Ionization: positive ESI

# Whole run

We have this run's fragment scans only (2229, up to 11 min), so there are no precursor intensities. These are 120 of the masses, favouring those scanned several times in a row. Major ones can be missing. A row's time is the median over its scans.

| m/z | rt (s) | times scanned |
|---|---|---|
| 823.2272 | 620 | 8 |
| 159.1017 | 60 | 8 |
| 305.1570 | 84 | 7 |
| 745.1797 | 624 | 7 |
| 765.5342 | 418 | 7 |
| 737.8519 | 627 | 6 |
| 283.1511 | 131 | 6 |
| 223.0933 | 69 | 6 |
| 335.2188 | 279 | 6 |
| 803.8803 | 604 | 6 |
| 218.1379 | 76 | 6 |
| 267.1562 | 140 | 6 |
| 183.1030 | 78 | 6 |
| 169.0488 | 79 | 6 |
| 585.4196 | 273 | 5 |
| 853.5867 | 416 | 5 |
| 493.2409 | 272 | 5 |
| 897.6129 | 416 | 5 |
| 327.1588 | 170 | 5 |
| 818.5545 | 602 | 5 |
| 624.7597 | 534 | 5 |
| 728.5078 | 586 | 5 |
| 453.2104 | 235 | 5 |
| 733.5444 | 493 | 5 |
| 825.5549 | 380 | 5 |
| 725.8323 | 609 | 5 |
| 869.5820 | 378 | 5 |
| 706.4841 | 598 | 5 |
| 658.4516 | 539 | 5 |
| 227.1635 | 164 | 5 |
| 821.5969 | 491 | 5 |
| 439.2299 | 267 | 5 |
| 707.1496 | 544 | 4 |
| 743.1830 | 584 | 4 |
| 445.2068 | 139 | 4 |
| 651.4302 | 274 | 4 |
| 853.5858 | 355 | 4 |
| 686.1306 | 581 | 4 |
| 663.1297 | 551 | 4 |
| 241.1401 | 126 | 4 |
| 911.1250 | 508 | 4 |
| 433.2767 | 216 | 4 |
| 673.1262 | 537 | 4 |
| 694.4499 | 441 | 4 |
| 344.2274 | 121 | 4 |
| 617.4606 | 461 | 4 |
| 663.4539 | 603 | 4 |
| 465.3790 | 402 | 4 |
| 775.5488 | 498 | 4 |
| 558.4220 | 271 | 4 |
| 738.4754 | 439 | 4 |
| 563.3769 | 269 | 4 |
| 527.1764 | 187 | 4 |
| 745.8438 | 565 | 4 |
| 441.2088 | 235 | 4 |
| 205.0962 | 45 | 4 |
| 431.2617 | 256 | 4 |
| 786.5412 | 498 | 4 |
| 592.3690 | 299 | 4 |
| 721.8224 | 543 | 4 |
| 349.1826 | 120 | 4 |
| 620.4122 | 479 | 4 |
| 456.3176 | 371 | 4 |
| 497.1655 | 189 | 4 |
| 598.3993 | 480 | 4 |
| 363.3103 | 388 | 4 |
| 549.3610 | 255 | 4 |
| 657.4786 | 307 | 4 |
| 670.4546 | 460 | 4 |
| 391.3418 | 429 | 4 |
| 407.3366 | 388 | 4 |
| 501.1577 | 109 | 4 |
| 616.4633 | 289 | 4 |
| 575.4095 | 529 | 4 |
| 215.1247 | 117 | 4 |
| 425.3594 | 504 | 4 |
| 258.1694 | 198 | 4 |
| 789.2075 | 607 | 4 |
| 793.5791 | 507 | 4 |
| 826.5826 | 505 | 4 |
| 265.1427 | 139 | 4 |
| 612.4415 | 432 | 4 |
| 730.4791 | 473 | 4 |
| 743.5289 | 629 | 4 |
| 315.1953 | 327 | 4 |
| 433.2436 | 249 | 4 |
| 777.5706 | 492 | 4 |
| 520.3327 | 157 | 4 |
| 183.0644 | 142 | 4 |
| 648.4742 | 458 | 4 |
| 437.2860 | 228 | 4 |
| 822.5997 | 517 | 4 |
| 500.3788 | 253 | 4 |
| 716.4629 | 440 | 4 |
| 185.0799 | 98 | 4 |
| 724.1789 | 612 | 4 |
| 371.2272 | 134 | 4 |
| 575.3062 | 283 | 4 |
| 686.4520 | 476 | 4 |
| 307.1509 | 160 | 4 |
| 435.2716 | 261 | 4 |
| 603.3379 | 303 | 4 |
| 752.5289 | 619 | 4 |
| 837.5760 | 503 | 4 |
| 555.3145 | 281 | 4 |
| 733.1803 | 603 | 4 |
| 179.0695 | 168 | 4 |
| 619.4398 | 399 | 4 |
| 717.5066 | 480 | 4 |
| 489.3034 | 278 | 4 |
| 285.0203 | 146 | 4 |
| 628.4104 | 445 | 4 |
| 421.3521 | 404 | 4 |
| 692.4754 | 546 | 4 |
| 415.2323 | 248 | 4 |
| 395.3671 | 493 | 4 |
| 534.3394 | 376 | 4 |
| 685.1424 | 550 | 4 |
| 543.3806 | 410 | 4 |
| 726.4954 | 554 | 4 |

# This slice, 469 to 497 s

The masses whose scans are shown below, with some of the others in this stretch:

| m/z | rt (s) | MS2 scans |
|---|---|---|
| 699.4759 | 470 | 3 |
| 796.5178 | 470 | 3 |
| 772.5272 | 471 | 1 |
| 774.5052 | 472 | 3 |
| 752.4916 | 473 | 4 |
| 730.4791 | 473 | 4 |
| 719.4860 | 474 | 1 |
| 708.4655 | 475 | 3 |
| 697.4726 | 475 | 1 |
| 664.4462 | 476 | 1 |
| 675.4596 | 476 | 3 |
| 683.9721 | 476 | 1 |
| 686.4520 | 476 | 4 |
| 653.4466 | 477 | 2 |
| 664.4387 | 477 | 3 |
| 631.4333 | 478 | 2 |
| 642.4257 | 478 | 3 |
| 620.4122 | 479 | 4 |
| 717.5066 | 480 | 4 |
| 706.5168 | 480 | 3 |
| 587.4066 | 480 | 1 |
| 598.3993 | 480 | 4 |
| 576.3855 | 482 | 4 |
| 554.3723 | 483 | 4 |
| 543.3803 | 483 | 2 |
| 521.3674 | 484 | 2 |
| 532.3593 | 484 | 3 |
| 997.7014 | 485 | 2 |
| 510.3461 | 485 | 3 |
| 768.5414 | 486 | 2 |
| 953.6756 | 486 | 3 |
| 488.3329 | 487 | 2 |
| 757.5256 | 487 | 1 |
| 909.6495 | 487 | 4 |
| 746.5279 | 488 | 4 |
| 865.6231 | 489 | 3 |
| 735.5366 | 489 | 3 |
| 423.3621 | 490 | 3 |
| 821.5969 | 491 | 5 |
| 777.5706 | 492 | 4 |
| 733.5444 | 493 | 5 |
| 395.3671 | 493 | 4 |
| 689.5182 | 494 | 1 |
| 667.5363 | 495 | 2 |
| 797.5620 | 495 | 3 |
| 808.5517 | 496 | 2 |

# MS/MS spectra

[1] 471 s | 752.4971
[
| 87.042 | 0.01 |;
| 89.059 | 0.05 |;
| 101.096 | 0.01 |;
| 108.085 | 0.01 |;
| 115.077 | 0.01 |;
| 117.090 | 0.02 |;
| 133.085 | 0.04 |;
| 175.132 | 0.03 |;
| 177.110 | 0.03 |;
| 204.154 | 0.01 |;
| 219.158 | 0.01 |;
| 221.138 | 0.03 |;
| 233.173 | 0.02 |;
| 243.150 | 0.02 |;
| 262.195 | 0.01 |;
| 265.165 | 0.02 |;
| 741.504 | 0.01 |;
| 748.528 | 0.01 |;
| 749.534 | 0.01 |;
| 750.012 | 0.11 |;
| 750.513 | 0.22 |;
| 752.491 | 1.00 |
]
Small ions: 101.096 C6H13O+, 89.059 C4H9O2+. Possible markers: 89.059 (polyethylene glycol unit).

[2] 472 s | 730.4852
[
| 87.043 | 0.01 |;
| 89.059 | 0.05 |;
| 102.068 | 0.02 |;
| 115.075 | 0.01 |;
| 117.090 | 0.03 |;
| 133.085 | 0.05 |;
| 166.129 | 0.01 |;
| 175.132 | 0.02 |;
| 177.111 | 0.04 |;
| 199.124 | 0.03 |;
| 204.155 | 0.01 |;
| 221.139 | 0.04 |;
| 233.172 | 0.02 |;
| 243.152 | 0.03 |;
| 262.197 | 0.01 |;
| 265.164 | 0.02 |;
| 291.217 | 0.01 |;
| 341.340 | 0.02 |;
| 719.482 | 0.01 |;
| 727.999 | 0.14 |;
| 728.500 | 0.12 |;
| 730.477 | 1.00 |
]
No confident match or formula.

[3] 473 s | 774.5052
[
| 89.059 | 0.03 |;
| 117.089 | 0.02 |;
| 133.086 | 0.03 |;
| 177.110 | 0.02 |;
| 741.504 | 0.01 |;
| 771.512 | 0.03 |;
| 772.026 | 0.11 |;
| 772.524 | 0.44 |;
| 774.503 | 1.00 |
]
Small ions: 133.086 C6H13O3+, 89.059 C4H9O2+.

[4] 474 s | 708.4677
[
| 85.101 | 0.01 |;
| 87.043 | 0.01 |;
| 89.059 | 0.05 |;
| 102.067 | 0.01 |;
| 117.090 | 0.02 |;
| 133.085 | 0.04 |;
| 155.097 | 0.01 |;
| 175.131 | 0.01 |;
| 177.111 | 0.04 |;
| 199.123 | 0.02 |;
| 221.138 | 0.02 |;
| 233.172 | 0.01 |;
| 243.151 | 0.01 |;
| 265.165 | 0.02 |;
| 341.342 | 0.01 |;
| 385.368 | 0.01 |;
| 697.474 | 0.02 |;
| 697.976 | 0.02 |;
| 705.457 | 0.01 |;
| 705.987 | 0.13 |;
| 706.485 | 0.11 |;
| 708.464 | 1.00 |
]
Small ions: 89.059 C4H9O2+, 85.101 C6H13+. Possible markers: 89.059 (polyethylene glycol unit).

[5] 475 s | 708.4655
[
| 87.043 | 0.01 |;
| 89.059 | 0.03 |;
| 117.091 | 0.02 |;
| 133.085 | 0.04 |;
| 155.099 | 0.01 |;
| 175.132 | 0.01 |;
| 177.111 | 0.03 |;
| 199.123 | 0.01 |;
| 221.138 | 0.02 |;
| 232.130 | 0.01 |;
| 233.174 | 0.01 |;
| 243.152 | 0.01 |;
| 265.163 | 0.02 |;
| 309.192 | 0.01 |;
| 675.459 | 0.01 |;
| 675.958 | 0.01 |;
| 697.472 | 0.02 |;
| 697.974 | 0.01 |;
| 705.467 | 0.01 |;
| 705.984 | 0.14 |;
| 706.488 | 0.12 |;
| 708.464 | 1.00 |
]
Small ions: 117.091 C6H13O2+, 89.059 C4H9O2+, 87.043 C4H7O2+. Possible markers: 89.059 (polyethylene glycol unit).

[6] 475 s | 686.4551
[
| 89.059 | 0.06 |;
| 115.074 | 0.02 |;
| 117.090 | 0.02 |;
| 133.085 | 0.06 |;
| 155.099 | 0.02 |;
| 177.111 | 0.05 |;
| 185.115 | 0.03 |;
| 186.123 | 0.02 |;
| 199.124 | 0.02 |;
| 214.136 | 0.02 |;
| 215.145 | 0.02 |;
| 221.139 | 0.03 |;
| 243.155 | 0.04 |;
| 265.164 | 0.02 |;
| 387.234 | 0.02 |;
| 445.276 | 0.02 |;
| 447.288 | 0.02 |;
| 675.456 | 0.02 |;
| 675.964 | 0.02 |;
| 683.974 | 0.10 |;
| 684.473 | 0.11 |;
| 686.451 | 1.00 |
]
Small ions: 89.059 C4H9O2+. Possible markers: 89.059 (polyethylene glycol unit).

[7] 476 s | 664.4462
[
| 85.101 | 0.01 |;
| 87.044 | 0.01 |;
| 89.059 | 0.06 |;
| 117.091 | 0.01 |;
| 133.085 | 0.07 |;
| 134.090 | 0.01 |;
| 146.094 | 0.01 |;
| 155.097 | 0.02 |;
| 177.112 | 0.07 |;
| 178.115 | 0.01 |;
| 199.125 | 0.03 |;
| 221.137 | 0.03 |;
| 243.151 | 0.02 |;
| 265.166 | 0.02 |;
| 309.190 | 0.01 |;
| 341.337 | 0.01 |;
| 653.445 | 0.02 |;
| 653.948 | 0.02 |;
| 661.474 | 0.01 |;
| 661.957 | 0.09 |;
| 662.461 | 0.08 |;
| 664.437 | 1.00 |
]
Small ions: 117.091 C6H13O2+, 89.059 C4H9O2+, 87.044 C4H7O2+, 85.101 C6H13+. Possible markers: 89.059 (polyethylene glycol unit).

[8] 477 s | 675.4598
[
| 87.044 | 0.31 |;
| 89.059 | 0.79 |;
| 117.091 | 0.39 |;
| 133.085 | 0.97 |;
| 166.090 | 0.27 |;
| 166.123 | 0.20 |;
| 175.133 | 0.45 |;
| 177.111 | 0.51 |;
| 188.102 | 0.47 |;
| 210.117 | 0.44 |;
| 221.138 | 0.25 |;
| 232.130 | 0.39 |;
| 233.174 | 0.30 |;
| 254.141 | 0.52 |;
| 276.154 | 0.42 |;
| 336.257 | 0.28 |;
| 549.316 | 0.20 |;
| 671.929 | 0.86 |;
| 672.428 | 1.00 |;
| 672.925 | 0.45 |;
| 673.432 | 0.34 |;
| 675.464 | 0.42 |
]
Small ions: 117.091 C6H13O2+, 89.059 C4H9O2+, 87.044 C4H7O2+. Possible markers: 89.059 (polyethylene glycol unit).

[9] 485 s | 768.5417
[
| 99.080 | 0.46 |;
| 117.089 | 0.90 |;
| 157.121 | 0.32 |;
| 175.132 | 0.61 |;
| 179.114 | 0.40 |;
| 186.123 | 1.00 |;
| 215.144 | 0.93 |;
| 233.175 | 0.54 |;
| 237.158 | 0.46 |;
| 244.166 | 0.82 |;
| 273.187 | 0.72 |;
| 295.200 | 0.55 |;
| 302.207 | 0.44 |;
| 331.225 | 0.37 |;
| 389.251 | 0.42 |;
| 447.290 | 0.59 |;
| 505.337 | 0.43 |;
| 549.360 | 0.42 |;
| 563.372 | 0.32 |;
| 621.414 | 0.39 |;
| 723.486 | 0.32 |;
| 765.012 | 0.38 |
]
No annotation.

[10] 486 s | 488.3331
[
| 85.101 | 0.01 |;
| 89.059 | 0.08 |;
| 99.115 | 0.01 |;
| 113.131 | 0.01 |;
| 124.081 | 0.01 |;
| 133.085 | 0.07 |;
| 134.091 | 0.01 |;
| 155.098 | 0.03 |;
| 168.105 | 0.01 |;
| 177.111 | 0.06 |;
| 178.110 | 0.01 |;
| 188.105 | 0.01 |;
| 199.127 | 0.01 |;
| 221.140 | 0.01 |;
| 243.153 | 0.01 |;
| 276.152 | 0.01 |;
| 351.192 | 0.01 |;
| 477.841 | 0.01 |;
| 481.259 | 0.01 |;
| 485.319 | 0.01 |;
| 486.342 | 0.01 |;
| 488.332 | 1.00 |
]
Small ions: 89.059 C4H9O2+, 85.101 C6H13+. Possible markers: 89.059 (polyethylene glycol unit).

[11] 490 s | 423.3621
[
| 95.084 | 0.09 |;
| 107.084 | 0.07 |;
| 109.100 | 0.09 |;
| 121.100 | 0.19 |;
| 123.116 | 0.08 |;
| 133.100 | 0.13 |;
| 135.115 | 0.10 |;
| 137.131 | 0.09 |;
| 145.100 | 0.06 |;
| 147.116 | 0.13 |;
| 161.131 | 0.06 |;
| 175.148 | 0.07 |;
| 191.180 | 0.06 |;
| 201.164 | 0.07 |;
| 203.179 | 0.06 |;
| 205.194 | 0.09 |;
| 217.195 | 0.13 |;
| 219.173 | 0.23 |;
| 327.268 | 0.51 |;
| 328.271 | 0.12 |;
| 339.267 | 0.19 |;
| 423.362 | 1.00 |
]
Likely formula C30H46O ([M+H]+, ion C30H47O+). (p = 0.84).
Annotated peaks: 423.362 C30H47O+ precursor; 339.267 C24H35O+ loss of C6H12; 327.268 C23H35O+ loss of C7H12; 219.173 C15H23O+; 217.195 C16H25+; 203.179 C15H23+; 201.164 C15H21+; 175.148 C13H19+; 161.131 C12H17+; 147.116 C11H15+; 123.116 C9H15+; 121.100 C9H13+; 109.100 C8H13+

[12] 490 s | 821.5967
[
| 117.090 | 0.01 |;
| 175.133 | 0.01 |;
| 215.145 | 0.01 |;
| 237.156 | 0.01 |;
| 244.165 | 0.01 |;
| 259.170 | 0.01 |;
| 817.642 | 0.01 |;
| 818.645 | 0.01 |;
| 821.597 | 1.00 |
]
Ion formula probably C42H86NaO13+. This ion alone may not settle the call.

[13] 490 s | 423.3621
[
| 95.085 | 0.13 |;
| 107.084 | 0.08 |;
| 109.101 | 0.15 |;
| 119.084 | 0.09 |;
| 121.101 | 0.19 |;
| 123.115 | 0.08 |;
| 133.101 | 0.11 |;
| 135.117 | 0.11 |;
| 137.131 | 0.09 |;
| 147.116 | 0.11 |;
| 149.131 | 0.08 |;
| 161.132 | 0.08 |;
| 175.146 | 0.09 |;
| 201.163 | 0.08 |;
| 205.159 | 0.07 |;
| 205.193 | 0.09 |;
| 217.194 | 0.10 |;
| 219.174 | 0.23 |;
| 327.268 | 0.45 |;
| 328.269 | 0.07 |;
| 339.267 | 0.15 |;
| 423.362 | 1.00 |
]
Likely formula C30H46O ([M+H]+, ion C30H47O+). (p = 0.84).
Annotated peaks: 423.362 C30H47O+ precursor; 339.267 C24H35O+ loss of C6H12; 327.268 C23H35O+ loss of C7H12; 219.174 C15H23O+; 217.194 C16H25+; 205.159 C14H21O+; 201.163 C15H21+; 161.132 C12H17+; 147.116 C11H15+; 135.117 C10H15+; 133.101 C10H13+; 121.101 C9H13+; 109.101 C8H13+; 95.085 C7H11+

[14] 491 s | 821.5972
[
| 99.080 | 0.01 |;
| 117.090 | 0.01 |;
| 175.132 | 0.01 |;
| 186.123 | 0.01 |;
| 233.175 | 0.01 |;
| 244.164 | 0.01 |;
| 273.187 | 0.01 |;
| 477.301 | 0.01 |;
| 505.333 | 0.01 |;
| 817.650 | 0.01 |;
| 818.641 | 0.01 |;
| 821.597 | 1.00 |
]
Ion formula probably C42H86NaO13+. This ion alone may not settle the call.

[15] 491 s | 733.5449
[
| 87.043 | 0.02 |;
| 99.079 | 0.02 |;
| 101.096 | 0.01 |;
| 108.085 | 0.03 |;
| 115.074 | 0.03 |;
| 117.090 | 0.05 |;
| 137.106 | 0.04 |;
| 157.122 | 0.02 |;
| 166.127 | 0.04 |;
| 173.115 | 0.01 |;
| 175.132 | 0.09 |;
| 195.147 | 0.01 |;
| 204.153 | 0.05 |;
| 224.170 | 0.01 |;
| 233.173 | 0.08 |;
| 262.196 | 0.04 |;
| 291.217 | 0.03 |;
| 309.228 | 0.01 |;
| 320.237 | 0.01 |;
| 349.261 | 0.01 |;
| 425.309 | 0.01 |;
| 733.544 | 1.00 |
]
Ion formula probably C38H78NaO11+. This ion alone may not settle the call.

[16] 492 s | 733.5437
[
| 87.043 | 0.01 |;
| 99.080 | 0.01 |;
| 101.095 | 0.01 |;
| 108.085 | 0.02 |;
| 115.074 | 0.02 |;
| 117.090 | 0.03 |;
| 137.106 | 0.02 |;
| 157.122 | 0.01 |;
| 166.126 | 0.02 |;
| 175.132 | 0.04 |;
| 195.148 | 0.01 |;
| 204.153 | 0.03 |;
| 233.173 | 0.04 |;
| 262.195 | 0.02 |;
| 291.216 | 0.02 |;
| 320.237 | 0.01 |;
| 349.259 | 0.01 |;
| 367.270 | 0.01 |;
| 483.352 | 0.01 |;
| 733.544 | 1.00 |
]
Likely formula C38H78O11 ([M+Na]+, ion C38H78NaO11+). This ion alone may not settle the call. (p = 0.83).
Annotated peaks: 733.544 C38H78NaO11+ precursor; 483.352 C24H51O9+; 349.259 C18H37O6+; 291.216 C15H31O5+; 233.173 C12H25O4+; 175.132 C9H19O3+; 157.122 C9H17O2+; 117.090 C6H13O2+; 115.074 C6H11O2+; 99.080 C6H11O+

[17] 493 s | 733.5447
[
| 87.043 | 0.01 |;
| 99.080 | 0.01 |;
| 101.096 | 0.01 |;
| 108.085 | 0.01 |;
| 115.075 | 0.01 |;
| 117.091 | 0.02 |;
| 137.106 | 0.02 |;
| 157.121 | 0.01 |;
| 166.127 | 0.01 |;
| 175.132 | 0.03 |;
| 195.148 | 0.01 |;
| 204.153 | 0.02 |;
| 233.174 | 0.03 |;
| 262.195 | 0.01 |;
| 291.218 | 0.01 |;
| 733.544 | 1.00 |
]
Likely formula C38H78O11 ([M+Na]+, ion C38H78NaO11+). (p = 0.83). Likely class: Organooxygen compounds. This ion alone may not settle the call.
Annotated peaks: 733.544 C38H78NaO11+ precursor; 233.174 C12H25O4+; 175.132 C9H19O3+; 157.121 C9H17O2+; 117.091 C6H13O2+; 115.075 C6H11O2+; 101.096 C6H13O+; 99.080 C6H11O+; 87.043 C4H7O2+

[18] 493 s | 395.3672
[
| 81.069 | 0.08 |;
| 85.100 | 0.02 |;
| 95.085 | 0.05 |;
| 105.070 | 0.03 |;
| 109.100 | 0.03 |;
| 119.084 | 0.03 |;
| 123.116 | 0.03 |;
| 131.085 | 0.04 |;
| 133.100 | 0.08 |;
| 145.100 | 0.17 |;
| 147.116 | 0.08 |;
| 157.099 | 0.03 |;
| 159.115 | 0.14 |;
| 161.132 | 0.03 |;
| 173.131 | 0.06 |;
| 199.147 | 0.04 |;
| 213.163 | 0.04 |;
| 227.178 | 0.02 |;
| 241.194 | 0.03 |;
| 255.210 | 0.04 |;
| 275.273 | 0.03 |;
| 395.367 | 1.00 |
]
Ion formula probably C29H47+. (p = 0.88). Likely class: Steroids and steroid derivatives.
Annotated peaks: 395.367 C29H47+ precursor; 275.273 C20H35+; 255.210 C19H27+; 241.194 C18H25+; 227.178 C17H23+; 213.163 C16H21+; 199.147 C15H19+; 173.131 C13H17+; 161.132 C12H17+; 147.116 C11H15+; 145.100 C11H13+; 133.100 C10H13+; 131.085 C10H11+; 105.070 C8H9+; 95.085 C7H11+; 85.100 C6H13+; 81.069 C6H9+
Candidates, with the chance of each: 0.19 Ikshusterol, CCC(CCC(C)C1CCC2C3C(O)C=C4CC(O)CCC4(C)C3CCC12C)C(C)C as [M+H-2H2O]+; 0.04 Stigmast-4-ene-3,6-diol, CCC(CCC(C)C1CCC2C3CC(O)C4=CC(O)CCC4(C)C3CCC12C)C(C)C as [M+H-2H2O]+; 0.04 CCC(CCC(C)C1CCC2C3C=CC4=CC=CCC4(C)C3CCC12C)C(C)C as [M+H]+; 0.73 other

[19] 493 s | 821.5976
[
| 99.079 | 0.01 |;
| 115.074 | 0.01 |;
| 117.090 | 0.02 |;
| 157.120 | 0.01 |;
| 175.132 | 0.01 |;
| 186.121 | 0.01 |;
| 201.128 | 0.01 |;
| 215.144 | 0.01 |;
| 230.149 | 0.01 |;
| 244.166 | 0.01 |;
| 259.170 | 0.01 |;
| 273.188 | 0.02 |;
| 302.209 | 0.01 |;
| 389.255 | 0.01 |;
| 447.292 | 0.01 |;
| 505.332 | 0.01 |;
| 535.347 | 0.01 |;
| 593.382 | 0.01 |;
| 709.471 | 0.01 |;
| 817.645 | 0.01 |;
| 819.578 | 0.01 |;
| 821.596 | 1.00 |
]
Ion formula probably C42H86NaO13+. This ion alone may not settle the call.

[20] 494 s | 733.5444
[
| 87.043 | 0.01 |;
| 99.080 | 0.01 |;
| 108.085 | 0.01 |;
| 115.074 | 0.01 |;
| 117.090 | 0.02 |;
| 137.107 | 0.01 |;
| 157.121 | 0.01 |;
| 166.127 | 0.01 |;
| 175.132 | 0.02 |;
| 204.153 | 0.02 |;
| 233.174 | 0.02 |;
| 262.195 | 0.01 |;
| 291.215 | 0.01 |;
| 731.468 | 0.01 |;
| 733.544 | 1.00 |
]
Ion formula C38H78NaO11+; adduct and structure open. This ion alone may not settle the call.

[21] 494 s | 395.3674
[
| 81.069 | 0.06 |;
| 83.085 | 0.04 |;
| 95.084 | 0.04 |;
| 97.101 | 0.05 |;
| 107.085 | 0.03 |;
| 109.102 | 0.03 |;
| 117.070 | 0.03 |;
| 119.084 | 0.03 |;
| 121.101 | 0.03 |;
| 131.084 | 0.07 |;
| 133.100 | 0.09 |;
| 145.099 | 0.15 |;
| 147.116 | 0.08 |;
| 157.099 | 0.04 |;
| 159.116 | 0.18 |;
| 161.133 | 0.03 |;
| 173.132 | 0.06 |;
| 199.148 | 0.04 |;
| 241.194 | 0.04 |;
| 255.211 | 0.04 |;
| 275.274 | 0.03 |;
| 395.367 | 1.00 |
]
Ion formula probably C29H47+. (p = 0.88). Likely class: Steroids and steroid derivatives.
Annotated peaks: 395.367 C29H47+ precursor; 255.211 C19H27+; 241.194 C18H25+; 199.148 C15H19+; 173.132 C13H17+; 159.116 C12H15+; 147.116 C11H15+; 133.100 C10H13+; 121.101 C9H13+; 117.070 C9H9+; 109.102 C8H13+; 107.085 C8H11+; 97.101 C7H13+; 95.084 C7H11+; 83.085 C6H11+; 81.069 C6H9+
Candidates, with the chance of each: 0.19 Ikshusterol, CCC(CCC(C)C1CCC2C3C(O)C=C4CC(O)CCC4(C)C3CCC12C)C(C)C as [M+H-2H2O]+; 0.04 Stigmast-4-ene-3,6-diol, CCC(CCC(C)C1CCC2C3CC(O)C4=CC(O)CCC4(C)C3CCC12C)C(C)C as [M+H-2H2O]+; 0.04 CCC(CCC(C)C1CCC2C3C=CC4=CC=CCC4(C)C3CCC12C)C(C)C as [M+H]+; 0.73 other

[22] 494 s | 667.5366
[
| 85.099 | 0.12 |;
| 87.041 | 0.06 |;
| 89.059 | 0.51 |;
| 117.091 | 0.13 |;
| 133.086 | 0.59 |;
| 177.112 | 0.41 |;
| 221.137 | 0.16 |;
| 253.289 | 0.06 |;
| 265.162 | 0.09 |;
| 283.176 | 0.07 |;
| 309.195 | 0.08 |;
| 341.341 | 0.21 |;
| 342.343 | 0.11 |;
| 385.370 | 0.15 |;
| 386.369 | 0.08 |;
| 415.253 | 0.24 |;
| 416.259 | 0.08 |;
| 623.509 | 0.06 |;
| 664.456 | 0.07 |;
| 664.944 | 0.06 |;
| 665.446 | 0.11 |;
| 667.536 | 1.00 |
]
[M+H]+ of C36H74O10; a weak lead is CCCCCCCCCCCCCCCCCCOCCOCCOCCOCCOCCOCCOCCOCCOCCO or something close to it. (p = 0.51).
Annotated peaks: 667.536 C36H75O10+ precursor; 623.509 C34H71O9+ loss of C2H4O; 415.253 C18H39O10+; 341.341 C22H45O2+; 253.289 C18H37+; 117.091 C6H13O2+
Candidates for C36H74O10 [M+H]+, with the chance of each: 0.40 CCCCCCCCCCCCCCCCCCOCCOCCOCCOCCOCCOCCOCCOCCOCCO; 0.60 other

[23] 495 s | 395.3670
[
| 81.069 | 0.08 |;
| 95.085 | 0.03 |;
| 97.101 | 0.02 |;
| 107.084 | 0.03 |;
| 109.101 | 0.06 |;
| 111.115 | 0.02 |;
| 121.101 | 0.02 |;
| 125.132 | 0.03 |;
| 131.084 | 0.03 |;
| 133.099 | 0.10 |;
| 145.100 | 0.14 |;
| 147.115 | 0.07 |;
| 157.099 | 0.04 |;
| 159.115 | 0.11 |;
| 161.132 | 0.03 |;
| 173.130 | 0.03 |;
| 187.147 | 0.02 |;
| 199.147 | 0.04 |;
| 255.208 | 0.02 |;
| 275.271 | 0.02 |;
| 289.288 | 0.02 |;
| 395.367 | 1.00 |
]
Ion formula C29H47+; adduct and structure open. A better scan would help confirm this. (p = 0.93).
Annotated peaks: 395.367 C29H47+ precursor; 289.288 C21H37+; 199.147 C15H19+; 187.147 C14H19+; 161.132 C12H17+; 145.100 C11H13+; 125.132 C9H17+; 121.101 C9H13+; 109.101 C8H13+; 97.101 C7H13+; 95.085 C7H11+; 81.069 C6H9+

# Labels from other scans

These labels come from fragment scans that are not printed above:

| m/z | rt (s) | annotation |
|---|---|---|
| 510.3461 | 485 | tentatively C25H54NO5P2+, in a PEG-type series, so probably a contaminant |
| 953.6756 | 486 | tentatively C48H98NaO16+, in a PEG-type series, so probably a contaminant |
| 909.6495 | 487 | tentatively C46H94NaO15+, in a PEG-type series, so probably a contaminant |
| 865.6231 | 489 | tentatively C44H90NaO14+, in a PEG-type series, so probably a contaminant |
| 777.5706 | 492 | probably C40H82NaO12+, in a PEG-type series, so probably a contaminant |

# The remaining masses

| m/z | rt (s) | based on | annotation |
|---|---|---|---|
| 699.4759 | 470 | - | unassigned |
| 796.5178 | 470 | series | likely an ethoxylated polymer, in a series with steps of C2H4O |
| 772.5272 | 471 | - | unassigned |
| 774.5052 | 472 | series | likely an ethoxylated polymer, in a series with steps of C2H4O |
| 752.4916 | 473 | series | likely an ethoxylated polymer, in a series with steps of C2H4O |
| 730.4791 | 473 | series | likely an ethoxylated polymer, in a series with steps of C2H4O |
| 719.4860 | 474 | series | likely an ethoxylated polymer, in a series with steps of C2H4O |
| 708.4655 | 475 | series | likely an ethoxylated polymer, in a series with steps of C2H4O |
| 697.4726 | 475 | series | likely an ethoxylated polymer, in a series with steps of C2H4O |
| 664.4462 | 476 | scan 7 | unassigned |
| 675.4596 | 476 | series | likely an ethoxylated polymer, in a series with steps of C2H4O |
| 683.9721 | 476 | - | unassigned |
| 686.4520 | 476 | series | likely an ethoxylated polymer, in a series with steps of C2H4O |
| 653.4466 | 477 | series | likely an ethoxylated polymer, in a series with steps of C2H4O |
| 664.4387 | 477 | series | likely an ethoxylated polymer, in a series with steps of C2H4O |
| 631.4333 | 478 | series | likely an ethoxylated polymer, in a series with steps of C2H4O |
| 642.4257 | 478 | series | likely an ethoxylated polymer, in a series with steps of C2H4O |
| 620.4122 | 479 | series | likely an ethoxylated polymer, in a series with steps of C2H4O |
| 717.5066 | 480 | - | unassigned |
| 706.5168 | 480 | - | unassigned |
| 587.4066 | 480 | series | likely an ethoxylated polymer, in a series with steps of C2H4O |
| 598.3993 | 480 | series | likely an ethoxylated polymer, in a series with steps of C2H4O |
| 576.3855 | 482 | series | likely an ethoxylated polymer, in a series with steps of C2H4O |
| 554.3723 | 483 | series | likely an ethoxylated polymer, in a series with steps of C2H4O |
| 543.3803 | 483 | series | likely an ethoxylated polymer, in a series with steps of C2H4O |
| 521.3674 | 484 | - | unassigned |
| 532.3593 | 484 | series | likely an ethoxylated polymer, in a series with steps of C2H4O |
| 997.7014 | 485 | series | likely an ethoxylated polymer, in a series with steps of C2H4O |
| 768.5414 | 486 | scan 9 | unassigned |
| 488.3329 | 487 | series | likely an ethoxylated polymer, in a series with steps of C2H4O |
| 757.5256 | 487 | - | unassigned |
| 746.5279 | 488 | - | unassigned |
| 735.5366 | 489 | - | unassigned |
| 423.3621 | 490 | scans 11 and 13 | probably C30H46O [M+H]+ |
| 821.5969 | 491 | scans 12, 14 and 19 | tentatively C42H86NaO13+, in a PEG-type series, so probably a contaminant |
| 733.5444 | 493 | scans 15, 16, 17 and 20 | probably C38H78O11 [M+Na]+, in a PEG-type series, so probably a contaminant |
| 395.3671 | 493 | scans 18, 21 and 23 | tentatively C29H47+ |
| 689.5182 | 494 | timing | probably [M+Na]+ of the molecule that gives 667.5363 (C36H74O10), usually a lab contaminant |
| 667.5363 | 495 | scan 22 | tentatively CCCCCCCCCCCCCCCCCCOCCOCCOCCOCCOCCOCCOCCOCCOCCO or an isomer, C36H74O10 [M+H]+, usually a lab contaminant |
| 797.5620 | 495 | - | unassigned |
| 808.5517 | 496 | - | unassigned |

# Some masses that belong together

- At 495 s, 2 masses probably come from one molecule, tentatively CCCCCCCCCCCCCCCCCCOCCOCCOCCOCCOCCOCCOCCOCCOCCO or an isomer (C36H74O10), usually a lab contaminant: 667.5363 [M+H]+ and 689.5182 [M+Na]+.